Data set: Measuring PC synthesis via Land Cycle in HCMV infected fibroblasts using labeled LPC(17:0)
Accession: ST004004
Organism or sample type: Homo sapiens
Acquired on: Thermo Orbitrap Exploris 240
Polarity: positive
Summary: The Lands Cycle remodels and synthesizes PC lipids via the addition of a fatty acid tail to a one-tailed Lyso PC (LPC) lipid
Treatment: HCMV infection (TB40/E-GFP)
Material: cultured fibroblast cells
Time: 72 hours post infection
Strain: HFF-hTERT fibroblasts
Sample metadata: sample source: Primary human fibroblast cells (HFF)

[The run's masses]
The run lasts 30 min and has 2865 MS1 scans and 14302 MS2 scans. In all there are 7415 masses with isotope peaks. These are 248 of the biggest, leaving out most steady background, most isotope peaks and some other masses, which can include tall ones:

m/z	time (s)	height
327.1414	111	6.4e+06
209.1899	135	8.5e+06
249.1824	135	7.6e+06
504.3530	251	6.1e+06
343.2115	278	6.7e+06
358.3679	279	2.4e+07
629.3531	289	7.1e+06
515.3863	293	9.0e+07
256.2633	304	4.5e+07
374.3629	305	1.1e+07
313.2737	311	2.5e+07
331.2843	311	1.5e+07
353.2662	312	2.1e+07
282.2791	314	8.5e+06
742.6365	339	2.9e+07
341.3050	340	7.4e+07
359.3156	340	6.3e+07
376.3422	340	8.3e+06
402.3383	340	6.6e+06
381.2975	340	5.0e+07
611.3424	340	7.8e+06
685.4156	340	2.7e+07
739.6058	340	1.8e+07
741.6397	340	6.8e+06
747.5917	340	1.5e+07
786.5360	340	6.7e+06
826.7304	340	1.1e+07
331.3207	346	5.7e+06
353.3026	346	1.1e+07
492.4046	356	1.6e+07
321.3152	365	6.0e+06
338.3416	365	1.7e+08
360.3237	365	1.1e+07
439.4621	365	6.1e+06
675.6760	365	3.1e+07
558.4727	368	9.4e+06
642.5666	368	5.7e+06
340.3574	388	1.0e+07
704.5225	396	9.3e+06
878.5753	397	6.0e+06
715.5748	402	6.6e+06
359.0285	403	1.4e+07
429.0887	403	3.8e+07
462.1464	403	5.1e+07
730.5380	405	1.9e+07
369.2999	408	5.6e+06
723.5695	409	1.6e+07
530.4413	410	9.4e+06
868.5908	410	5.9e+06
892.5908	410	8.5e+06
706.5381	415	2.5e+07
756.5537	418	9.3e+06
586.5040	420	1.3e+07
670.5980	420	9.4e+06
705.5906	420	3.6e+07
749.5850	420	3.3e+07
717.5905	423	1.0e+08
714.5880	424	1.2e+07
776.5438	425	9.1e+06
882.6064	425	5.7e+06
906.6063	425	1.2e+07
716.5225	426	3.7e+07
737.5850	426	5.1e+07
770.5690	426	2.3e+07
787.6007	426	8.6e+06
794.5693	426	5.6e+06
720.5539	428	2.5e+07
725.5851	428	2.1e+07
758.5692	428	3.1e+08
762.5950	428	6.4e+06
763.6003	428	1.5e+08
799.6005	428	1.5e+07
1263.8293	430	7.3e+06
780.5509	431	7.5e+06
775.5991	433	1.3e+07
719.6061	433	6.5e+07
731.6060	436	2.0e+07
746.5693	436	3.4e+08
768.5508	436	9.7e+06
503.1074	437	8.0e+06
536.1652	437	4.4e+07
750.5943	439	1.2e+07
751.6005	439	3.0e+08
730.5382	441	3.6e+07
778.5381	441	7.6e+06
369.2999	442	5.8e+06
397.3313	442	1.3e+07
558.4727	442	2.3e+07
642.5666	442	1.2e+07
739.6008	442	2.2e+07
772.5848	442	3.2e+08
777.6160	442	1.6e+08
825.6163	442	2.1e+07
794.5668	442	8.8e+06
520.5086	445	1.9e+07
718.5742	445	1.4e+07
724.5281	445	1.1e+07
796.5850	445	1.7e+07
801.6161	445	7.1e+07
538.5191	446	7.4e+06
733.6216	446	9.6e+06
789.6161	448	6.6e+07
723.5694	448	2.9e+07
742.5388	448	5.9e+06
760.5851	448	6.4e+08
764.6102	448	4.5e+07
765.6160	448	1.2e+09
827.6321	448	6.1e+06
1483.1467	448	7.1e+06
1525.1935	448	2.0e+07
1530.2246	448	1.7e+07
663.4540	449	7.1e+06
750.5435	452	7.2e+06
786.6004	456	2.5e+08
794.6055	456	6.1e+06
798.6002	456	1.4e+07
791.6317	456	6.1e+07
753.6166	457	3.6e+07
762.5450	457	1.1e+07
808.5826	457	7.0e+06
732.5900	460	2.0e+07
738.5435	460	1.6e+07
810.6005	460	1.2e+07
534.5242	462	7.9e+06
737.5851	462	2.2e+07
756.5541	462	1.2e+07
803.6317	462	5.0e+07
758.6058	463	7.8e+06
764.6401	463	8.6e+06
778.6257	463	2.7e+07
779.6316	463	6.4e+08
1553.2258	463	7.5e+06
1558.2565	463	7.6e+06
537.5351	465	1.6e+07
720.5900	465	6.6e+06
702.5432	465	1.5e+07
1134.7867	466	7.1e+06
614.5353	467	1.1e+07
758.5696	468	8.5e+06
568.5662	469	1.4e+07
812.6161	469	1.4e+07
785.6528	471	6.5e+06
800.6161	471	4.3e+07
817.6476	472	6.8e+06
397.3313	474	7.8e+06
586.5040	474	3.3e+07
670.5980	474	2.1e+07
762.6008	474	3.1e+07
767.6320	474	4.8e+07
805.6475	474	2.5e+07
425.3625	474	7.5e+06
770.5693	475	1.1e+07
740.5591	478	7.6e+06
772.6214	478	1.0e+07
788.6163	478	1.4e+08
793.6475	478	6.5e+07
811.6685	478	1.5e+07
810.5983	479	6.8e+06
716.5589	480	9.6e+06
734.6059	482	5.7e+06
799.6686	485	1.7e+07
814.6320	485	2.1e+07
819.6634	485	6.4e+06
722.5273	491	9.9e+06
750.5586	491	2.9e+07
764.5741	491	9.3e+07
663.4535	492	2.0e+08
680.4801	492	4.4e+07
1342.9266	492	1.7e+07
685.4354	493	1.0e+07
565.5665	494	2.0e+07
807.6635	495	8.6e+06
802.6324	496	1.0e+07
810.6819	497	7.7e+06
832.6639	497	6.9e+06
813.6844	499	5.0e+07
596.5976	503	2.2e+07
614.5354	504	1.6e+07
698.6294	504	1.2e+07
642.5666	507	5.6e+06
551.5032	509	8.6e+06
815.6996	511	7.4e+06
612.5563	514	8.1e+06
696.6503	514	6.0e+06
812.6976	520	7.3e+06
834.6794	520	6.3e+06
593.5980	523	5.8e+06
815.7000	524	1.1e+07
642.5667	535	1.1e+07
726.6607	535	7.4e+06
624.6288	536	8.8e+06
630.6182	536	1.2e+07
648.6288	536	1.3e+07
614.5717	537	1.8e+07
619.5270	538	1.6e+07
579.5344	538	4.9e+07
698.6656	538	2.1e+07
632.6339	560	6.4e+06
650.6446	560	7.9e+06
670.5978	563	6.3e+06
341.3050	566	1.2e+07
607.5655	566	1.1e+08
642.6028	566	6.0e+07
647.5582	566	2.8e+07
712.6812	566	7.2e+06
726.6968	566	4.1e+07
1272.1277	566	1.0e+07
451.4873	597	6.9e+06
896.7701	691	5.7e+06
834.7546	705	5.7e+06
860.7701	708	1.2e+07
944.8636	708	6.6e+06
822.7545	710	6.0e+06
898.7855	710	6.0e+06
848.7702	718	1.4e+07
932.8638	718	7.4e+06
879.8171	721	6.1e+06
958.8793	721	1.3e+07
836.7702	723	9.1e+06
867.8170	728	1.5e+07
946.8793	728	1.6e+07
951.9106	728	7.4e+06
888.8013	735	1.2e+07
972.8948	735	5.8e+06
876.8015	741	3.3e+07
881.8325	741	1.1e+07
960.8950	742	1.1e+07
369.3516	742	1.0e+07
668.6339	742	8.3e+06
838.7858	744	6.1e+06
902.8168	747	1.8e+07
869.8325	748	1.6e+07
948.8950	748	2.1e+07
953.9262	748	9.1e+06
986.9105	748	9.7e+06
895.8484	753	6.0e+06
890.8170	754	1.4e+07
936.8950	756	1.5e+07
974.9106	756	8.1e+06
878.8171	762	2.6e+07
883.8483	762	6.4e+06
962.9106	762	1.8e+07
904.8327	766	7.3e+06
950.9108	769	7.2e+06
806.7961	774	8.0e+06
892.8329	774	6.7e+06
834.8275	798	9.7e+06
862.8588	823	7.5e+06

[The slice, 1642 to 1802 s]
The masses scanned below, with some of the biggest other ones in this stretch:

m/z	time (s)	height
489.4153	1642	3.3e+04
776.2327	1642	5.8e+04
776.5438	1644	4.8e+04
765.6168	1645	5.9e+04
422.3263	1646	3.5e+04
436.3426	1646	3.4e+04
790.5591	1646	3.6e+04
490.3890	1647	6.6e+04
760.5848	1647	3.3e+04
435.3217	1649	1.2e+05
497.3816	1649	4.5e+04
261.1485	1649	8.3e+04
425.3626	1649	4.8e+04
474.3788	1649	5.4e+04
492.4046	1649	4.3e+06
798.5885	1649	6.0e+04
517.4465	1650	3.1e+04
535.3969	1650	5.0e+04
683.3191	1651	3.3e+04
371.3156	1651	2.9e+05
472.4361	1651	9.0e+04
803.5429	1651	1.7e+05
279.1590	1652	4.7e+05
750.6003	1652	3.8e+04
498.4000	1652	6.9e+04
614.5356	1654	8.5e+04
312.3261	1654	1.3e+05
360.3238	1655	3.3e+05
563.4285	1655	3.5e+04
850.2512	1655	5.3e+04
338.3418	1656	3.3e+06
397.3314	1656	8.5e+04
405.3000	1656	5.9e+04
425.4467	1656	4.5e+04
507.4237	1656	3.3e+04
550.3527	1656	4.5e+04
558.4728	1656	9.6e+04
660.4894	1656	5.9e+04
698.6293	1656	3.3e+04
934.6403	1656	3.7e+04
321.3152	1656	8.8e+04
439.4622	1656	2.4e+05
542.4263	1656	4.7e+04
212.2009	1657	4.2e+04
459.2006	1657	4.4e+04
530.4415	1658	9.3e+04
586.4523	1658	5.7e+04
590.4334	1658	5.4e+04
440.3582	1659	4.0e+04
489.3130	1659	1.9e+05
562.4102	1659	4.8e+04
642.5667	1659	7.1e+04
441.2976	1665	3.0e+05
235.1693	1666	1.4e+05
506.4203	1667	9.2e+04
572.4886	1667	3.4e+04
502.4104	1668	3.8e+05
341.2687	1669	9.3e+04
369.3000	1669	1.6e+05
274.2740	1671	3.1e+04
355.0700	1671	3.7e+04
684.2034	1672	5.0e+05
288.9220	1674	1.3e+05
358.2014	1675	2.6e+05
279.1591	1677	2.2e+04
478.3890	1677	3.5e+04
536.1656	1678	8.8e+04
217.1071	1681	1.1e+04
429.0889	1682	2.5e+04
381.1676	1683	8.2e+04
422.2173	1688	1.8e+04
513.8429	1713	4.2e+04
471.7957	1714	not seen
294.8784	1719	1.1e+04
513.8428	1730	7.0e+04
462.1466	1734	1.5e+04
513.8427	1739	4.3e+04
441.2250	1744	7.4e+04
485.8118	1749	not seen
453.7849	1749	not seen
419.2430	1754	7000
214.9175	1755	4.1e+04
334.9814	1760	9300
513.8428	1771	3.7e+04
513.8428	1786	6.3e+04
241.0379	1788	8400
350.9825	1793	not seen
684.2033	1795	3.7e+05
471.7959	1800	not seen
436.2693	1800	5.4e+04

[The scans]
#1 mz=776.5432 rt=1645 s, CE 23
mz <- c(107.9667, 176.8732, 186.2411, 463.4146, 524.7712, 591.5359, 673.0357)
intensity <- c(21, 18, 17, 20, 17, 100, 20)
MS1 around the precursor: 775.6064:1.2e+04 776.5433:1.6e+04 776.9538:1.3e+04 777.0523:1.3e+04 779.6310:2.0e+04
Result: Tentative composition C41H79NO10P+. The spectrum may be mixed.
Assigned peaks: 463.4146: C30H55O3+ | 591.5359: C38H71O4+ (loss of C3H8NO6P)

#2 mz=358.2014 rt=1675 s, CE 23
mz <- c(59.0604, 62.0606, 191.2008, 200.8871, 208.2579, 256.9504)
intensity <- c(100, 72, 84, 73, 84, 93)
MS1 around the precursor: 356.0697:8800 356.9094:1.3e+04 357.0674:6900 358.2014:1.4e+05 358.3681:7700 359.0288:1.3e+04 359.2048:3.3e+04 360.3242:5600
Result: Tentative composition C21H28NO4+.

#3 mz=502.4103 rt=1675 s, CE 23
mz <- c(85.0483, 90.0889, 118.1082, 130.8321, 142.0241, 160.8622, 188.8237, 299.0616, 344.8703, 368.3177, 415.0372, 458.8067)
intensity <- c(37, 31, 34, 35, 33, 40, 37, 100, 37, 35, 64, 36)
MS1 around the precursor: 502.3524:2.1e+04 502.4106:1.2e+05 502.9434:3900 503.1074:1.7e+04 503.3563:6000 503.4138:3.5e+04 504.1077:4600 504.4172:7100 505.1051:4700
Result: Likely siloxane background ion. This scan alone may not settle the call.

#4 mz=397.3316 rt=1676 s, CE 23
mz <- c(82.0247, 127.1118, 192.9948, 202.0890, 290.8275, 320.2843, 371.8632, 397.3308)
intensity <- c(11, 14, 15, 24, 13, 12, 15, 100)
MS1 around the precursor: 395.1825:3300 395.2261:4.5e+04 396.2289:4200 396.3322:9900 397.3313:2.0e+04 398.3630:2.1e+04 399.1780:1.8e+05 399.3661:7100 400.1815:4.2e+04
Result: Ion formula C24H45O4+; adduct and structure open. This scan alone may not settle the call.

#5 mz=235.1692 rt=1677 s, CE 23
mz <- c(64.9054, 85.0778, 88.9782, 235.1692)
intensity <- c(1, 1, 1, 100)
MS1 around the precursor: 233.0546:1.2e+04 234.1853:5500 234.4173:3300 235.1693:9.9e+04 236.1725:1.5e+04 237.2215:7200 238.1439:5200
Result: Tentative composition C15H23O2+. This scan alone may not settle the call.

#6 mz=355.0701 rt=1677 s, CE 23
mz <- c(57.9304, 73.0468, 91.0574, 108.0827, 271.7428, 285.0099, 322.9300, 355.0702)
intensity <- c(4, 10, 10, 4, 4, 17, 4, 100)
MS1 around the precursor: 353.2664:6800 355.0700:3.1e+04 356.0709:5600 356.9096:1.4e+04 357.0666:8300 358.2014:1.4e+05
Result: Likely siloxane background ion.

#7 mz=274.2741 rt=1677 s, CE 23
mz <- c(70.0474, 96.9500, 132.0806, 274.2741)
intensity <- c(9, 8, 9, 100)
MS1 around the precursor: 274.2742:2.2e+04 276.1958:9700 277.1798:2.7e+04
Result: Tentative composition C16H36NO2+.

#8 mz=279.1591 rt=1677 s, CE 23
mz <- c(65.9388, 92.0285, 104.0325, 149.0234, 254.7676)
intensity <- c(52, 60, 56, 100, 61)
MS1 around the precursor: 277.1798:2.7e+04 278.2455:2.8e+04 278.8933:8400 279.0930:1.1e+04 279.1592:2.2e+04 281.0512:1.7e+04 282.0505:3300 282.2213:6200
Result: Likely formula C16H22O4 ([M+H]+, ion C16H23O4+).

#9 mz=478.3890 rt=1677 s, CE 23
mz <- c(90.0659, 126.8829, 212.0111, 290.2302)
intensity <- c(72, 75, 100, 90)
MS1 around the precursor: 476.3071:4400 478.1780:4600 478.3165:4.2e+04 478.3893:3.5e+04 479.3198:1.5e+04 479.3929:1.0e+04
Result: Tentative composition C29H52NO4+. The spectrum may be mixed.

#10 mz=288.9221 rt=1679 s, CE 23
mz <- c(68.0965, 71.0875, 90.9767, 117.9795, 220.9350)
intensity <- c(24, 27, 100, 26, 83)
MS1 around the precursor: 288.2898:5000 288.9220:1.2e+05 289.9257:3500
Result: Likely inorganic or metal-containing ion.

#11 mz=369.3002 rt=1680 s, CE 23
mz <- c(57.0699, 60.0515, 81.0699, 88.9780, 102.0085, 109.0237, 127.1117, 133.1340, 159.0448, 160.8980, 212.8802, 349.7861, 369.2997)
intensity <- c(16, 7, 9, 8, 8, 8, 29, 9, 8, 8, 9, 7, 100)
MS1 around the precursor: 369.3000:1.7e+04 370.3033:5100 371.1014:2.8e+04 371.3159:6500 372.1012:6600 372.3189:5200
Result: Tentative composition C22H41O4+.

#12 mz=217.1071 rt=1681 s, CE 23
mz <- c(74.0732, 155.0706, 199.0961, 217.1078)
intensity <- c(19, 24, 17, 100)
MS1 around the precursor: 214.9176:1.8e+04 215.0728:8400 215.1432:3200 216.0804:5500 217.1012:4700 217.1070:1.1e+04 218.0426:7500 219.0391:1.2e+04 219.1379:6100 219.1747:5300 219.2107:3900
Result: Tentative composition C10H17O5+.
Candidates for C10H16O5 [M+H]+, with the chance of each: 6-(2-methyl-1,3-dioxolan-2-yl)-3-oxohexanoic acid, CC1(CCCC(=O)CC(=O)O)OCCO1 (10%) | other (90%)
Assigned peaks: 155.0706: C8H11O3+ (loss of C2H6O2) | 199.0961: C10H15O4+ (loss of H2O) | 217.1078: precursor

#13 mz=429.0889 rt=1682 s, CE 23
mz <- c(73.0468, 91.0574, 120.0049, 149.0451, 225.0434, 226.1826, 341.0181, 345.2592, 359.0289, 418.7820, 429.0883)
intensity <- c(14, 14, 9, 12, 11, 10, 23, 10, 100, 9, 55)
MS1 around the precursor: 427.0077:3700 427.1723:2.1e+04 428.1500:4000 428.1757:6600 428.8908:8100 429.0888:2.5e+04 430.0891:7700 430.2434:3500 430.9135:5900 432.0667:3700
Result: Likely siloxane background ion.

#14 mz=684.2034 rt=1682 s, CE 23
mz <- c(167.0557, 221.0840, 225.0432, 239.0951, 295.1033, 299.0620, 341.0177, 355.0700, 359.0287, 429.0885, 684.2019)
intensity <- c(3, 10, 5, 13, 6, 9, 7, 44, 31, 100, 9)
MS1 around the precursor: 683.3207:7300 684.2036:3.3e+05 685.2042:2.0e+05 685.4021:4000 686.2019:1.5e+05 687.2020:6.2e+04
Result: Likely siloxane background ion.

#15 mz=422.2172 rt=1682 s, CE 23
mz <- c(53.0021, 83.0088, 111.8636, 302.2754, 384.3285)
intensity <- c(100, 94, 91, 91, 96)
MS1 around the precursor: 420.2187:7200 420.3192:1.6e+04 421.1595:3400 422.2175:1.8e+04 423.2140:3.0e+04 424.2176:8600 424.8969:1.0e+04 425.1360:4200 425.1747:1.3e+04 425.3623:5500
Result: Tentative composition C22H32NO7+. Much of the strong signal is not assigned to this ion.

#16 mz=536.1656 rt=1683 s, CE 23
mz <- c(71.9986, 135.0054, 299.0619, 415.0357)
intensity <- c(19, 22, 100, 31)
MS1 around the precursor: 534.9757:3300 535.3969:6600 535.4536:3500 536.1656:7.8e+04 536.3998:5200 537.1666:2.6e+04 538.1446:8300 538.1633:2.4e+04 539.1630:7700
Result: Likely siloxane background ion. This scan alone may not settle the call.

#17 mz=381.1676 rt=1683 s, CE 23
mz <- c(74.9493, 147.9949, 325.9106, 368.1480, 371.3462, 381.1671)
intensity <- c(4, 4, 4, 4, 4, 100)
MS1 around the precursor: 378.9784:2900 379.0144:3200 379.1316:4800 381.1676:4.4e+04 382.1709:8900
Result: Tentative composition C21H26NaO5+. This ion alone may not settle the call.

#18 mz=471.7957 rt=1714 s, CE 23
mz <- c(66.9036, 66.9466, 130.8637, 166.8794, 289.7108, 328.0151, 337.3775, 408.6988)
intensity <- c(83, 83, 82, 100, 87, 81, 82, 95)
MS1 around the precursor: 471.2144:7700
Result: Likely inorganic or metal-containing ion.

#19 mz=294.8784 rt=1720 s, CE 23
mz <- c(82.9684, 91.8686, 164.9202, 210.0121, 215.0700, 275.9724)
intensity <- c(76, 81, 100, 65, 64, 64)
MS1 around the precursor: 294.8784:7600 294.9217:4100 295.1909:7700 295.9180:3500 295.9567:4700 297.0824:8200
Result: Likely inorganic or metal-containing ion. The spectrum may be mixed.

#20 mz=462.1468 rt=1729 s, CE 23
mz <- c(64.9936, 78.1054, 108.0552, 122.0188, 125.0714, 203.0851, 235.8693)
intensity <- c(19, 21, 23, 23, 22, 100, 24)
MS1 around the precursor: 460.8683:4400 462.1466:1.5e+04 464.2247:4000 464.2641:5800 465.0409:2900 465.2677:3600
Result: Formula: undetermined. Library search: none.

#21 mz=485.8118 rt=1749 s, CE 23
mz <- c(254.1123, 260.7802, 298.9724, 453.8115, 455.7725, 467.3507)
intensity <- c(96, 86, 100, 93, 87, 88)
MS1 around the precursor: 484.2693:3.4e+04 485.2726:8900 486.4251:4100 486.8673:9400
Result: Likely inorganic or metal-containing ion.

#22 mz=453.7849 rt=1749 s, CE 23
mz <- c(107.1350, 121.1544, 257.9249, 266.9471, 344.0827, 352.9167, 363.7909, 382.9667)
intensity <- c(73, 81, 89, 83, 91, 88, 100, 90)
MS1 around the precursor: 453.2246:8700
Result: Likely inorganic or metal-containing ion.

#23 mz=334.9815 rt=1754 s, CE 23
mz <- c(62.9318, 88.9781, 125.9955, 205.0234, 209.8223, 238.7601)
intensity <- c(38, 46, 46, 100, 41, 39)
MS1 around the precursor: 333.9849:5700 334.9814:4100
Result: Likely inorganic or metal-containing ion.

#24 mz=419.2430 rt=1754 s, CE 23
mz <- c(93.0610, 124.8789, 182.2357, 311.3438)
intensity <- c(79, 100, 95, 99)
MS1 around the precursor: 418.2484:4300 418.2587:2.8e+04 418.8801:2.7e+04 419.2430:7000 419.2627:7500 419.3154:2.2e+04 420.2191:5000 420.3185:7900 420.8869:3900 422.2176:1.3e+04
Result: Tentative composition C24H35O6+. This ion alone may not settle the call. Much of the strong signal is not assigned to this ion. The spectrum may be mixed.

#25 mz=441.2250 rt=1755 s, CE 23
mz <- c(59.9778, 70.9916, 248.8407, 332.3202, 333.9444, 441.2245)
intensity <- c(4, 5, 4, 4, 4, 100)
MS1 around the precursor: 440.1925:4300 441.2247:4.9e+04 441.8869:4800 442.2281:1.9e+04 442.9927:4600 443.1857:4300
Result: Tentative composition C24H34NaO6+. This scan alone may not settle the call.

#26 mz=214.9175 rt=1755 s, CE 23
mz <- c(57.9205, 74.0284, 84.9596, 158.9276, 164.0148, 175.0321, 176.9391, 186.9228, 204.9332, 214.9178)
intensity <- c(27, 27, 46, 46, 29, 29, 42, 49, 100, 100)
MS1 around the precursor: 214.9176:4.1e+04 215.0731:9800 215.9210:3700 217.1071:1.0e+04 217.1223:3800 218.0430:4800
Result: Likely inorganic or metal-containing ion.

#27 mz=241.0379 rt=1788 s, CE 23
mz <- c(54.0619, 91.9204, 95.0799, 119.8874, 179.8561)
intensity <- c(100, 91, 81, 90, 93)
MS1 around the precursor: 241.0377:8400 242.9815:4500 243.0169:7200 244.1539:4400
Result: Likely inorganic or metal-containing ion.

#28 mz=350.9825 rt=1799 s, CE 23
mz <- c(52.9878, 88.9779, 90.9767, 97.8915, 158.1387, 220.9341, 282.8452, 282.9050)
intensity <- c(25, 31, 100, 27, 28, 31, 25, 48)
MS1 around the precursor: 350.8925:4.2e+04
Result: Likely inorganic or metal-containing ion.

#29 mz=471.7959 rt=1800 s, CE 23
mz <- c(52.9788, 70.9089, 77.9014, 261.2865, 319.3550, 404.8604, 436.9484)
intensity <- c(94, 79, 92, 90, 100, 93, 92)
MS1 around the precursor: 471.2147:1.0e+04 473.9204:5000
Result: Likely inorganic or metal-containing ion.

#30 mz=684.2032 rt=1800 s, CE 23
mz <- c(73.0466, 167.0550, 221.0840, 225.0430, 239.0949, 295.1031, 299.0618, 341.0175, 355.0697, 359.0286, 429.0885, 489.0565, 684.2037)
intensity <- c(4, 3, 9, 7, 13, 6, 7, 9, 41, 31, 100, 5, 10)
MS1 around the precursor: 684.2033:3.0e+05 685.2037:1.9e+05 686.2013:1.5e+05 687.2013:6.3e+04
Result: Likely siloxane background ion.

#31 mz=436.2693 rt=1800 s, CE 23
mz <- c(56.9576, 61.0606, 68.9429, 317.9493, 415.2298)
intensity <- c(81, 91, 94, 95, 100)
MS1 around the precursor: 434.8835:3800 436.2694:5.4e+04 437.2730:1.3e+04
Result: Tentative composition C24H38NO6+. Much of the strong signal is not assigned to this ion.

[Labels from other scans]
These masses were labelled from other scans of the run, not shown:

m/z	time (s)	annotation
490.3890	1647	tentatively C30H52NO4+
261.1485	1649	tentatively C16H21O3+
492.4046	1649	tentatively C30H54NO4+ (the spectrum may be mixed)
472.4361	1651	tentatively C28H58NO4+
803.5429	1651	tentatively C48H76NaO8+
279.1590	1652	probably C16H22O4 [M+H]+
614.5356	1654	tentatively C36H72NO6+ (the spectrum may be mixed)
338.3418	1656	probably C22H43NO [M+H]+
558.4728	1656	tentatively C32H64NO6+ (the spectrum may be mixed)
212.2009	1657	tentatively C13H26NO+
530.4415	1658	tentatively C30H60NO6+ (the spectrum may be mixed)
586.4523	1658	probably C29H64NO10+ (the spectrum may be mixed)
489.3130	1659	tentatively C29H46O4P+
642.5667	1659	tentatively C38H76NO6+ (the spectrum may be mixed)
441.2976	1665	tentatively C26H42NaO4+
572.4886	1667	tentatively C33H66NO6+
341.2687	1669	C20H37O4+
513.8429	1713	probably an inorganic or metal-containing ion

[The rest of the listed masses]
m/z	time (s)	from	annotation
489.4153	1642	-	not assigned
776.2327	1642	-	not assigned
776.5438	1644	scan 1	tentatively C41H79NO10P+ (the spectrum may be mixed)
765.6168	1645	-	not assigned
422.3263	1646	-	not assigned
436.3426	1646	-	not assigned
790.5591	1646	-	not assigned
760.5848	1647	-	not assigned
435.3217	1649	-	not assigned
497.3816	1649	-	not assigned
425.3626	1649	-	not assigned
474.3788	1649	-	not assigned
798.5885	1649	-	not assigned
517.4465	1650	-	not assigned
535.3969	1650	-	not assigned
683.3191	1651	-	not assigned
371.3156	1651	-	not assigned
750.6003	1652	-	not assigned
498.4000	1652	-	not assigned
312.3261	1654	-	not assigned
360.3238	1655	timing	probably [M+Na]+ of the molecule that gives 338.3418 (C22H43NO)
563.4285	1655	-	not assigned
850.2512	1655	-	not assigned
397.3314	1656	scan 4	probably C24H45O4+
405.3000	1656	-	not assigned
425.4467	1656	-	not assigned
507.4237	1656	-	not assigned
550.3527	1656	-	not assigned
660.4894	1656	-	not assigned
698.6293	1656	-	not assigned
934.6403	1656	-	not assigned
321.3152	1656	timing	probably [M+H-NH3]+ of the molecule that gives 338.3418 (C22H43NO)
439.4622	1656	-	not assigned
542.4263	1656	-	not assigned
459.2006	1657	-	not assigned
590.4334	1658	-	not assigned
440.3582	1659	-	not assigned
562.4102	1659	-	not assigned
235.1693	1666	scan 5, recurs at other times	tentatively C15H23O2+ (perhaps background, or a peak's tail)
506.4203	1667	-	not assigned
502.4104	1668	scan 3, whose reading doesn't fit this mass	not assigned
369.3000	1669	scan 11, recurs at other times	tentatively C22H41O4+ (perhaps background, or a peak's tail)
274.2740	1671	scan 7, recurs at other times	tentatively C16H36NO2+ (perhaps background, or a peak's tail)
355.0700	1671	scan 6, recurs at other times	probably a siloxane background ion (perhaps background, or a peak's tail)
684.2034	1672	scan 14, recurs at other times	probably a siloxane background ion (perhaps background, or a peak's tail)
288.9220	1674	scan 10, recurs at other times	probably an inorganic or metal-containing ion (perhaps background, or a peak's tail)
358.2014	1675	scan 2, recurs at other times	tentatively C21H28NO4+ (perhaps background, or a peak's tail)
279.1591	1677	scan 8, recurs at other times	probably C16H22O4 [M+H]+ (perhaps background, or a peak's tail)
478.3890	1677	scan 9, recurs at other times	tentatively C29H52NO4+ (the spectrum may be mixed) (perhaps background, or a peak's tail)
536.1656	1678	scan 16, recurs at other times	probably a siloxane background ion (perhaps background, or a peak's tail)
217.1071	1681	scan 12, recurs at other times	tentatively C10H17O5+ (perhaps background, or a peak's tail)
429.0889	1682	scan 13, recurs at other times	probably a siloxane background ion (perhaps background, or a peak's tail)
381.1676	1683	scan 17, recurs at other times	tentatively C21H26NaO5+ (perhaps background, or a peak's tail)
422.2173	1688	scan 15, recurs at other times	tentatively C22H32NO7+ (the spectrum may be mixed) (perhaps background, or a peak's tail)
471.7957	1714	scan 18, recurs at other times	probably an inorganic or metal-containing ion (not in the survey scan, so doubtful) (perhaps background, or a peak's tail)
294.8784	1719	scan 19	probably an inorganic or metal-containing ion
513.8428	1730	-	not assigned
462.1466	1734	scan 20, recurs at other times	not assigned (perhaps background, or a peak's tail)
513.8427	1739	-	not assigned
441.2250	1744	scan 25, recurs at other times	tentatively C24H34NaO6+ (perhaps background, or a peak's tail)
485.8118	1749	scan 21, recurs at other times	probably an inorganic or metal-containing ion (not in the survey scan, so doubtful) (perhaps background, or a peak's tail)
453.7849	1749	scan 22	probably an inorganic or metal-containing ion (not in the survey scan, so doubtful)
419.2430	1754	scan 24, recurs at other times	tentatively C24H35O6+ (the spectrum may be mixed) (perhaps background, or a peak's tail)
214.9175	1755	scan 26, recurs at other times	probably an inorganic or metal-containing ion (perhaps background, or a peak's tail)
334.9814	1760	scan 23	probably an inorganic or metal-containing ion
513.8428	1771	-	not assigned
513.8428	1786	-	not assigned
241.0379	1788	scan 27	probably an inorganic or metal-containing ion
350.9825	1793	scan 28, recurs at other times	probably an inorganic or metal-containing ion (not in the survey scan, so doubtful) (perhaps background, or a peak's tail)
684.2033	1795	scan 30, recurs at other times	probably a siloxane background ion (perhaps background, or a peak's tail)
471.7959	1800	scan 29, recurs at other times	probably an inorganic or metal-containing ion (not in the survey scan, so doubtful) (perhaps background, or a peak's tail)
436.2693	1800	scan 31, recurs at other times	tentatively C24H38NO6+ (the spectrum may be mixed) (perhaps background, or a peak's tail)

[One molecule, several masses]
- At 1656 s, 3 masses probably come from one molecule, C22H43NO: 338.3418 [M+H]+, 360.3238 [M+Na]+ and 321.3152 [M+H-NH3]+.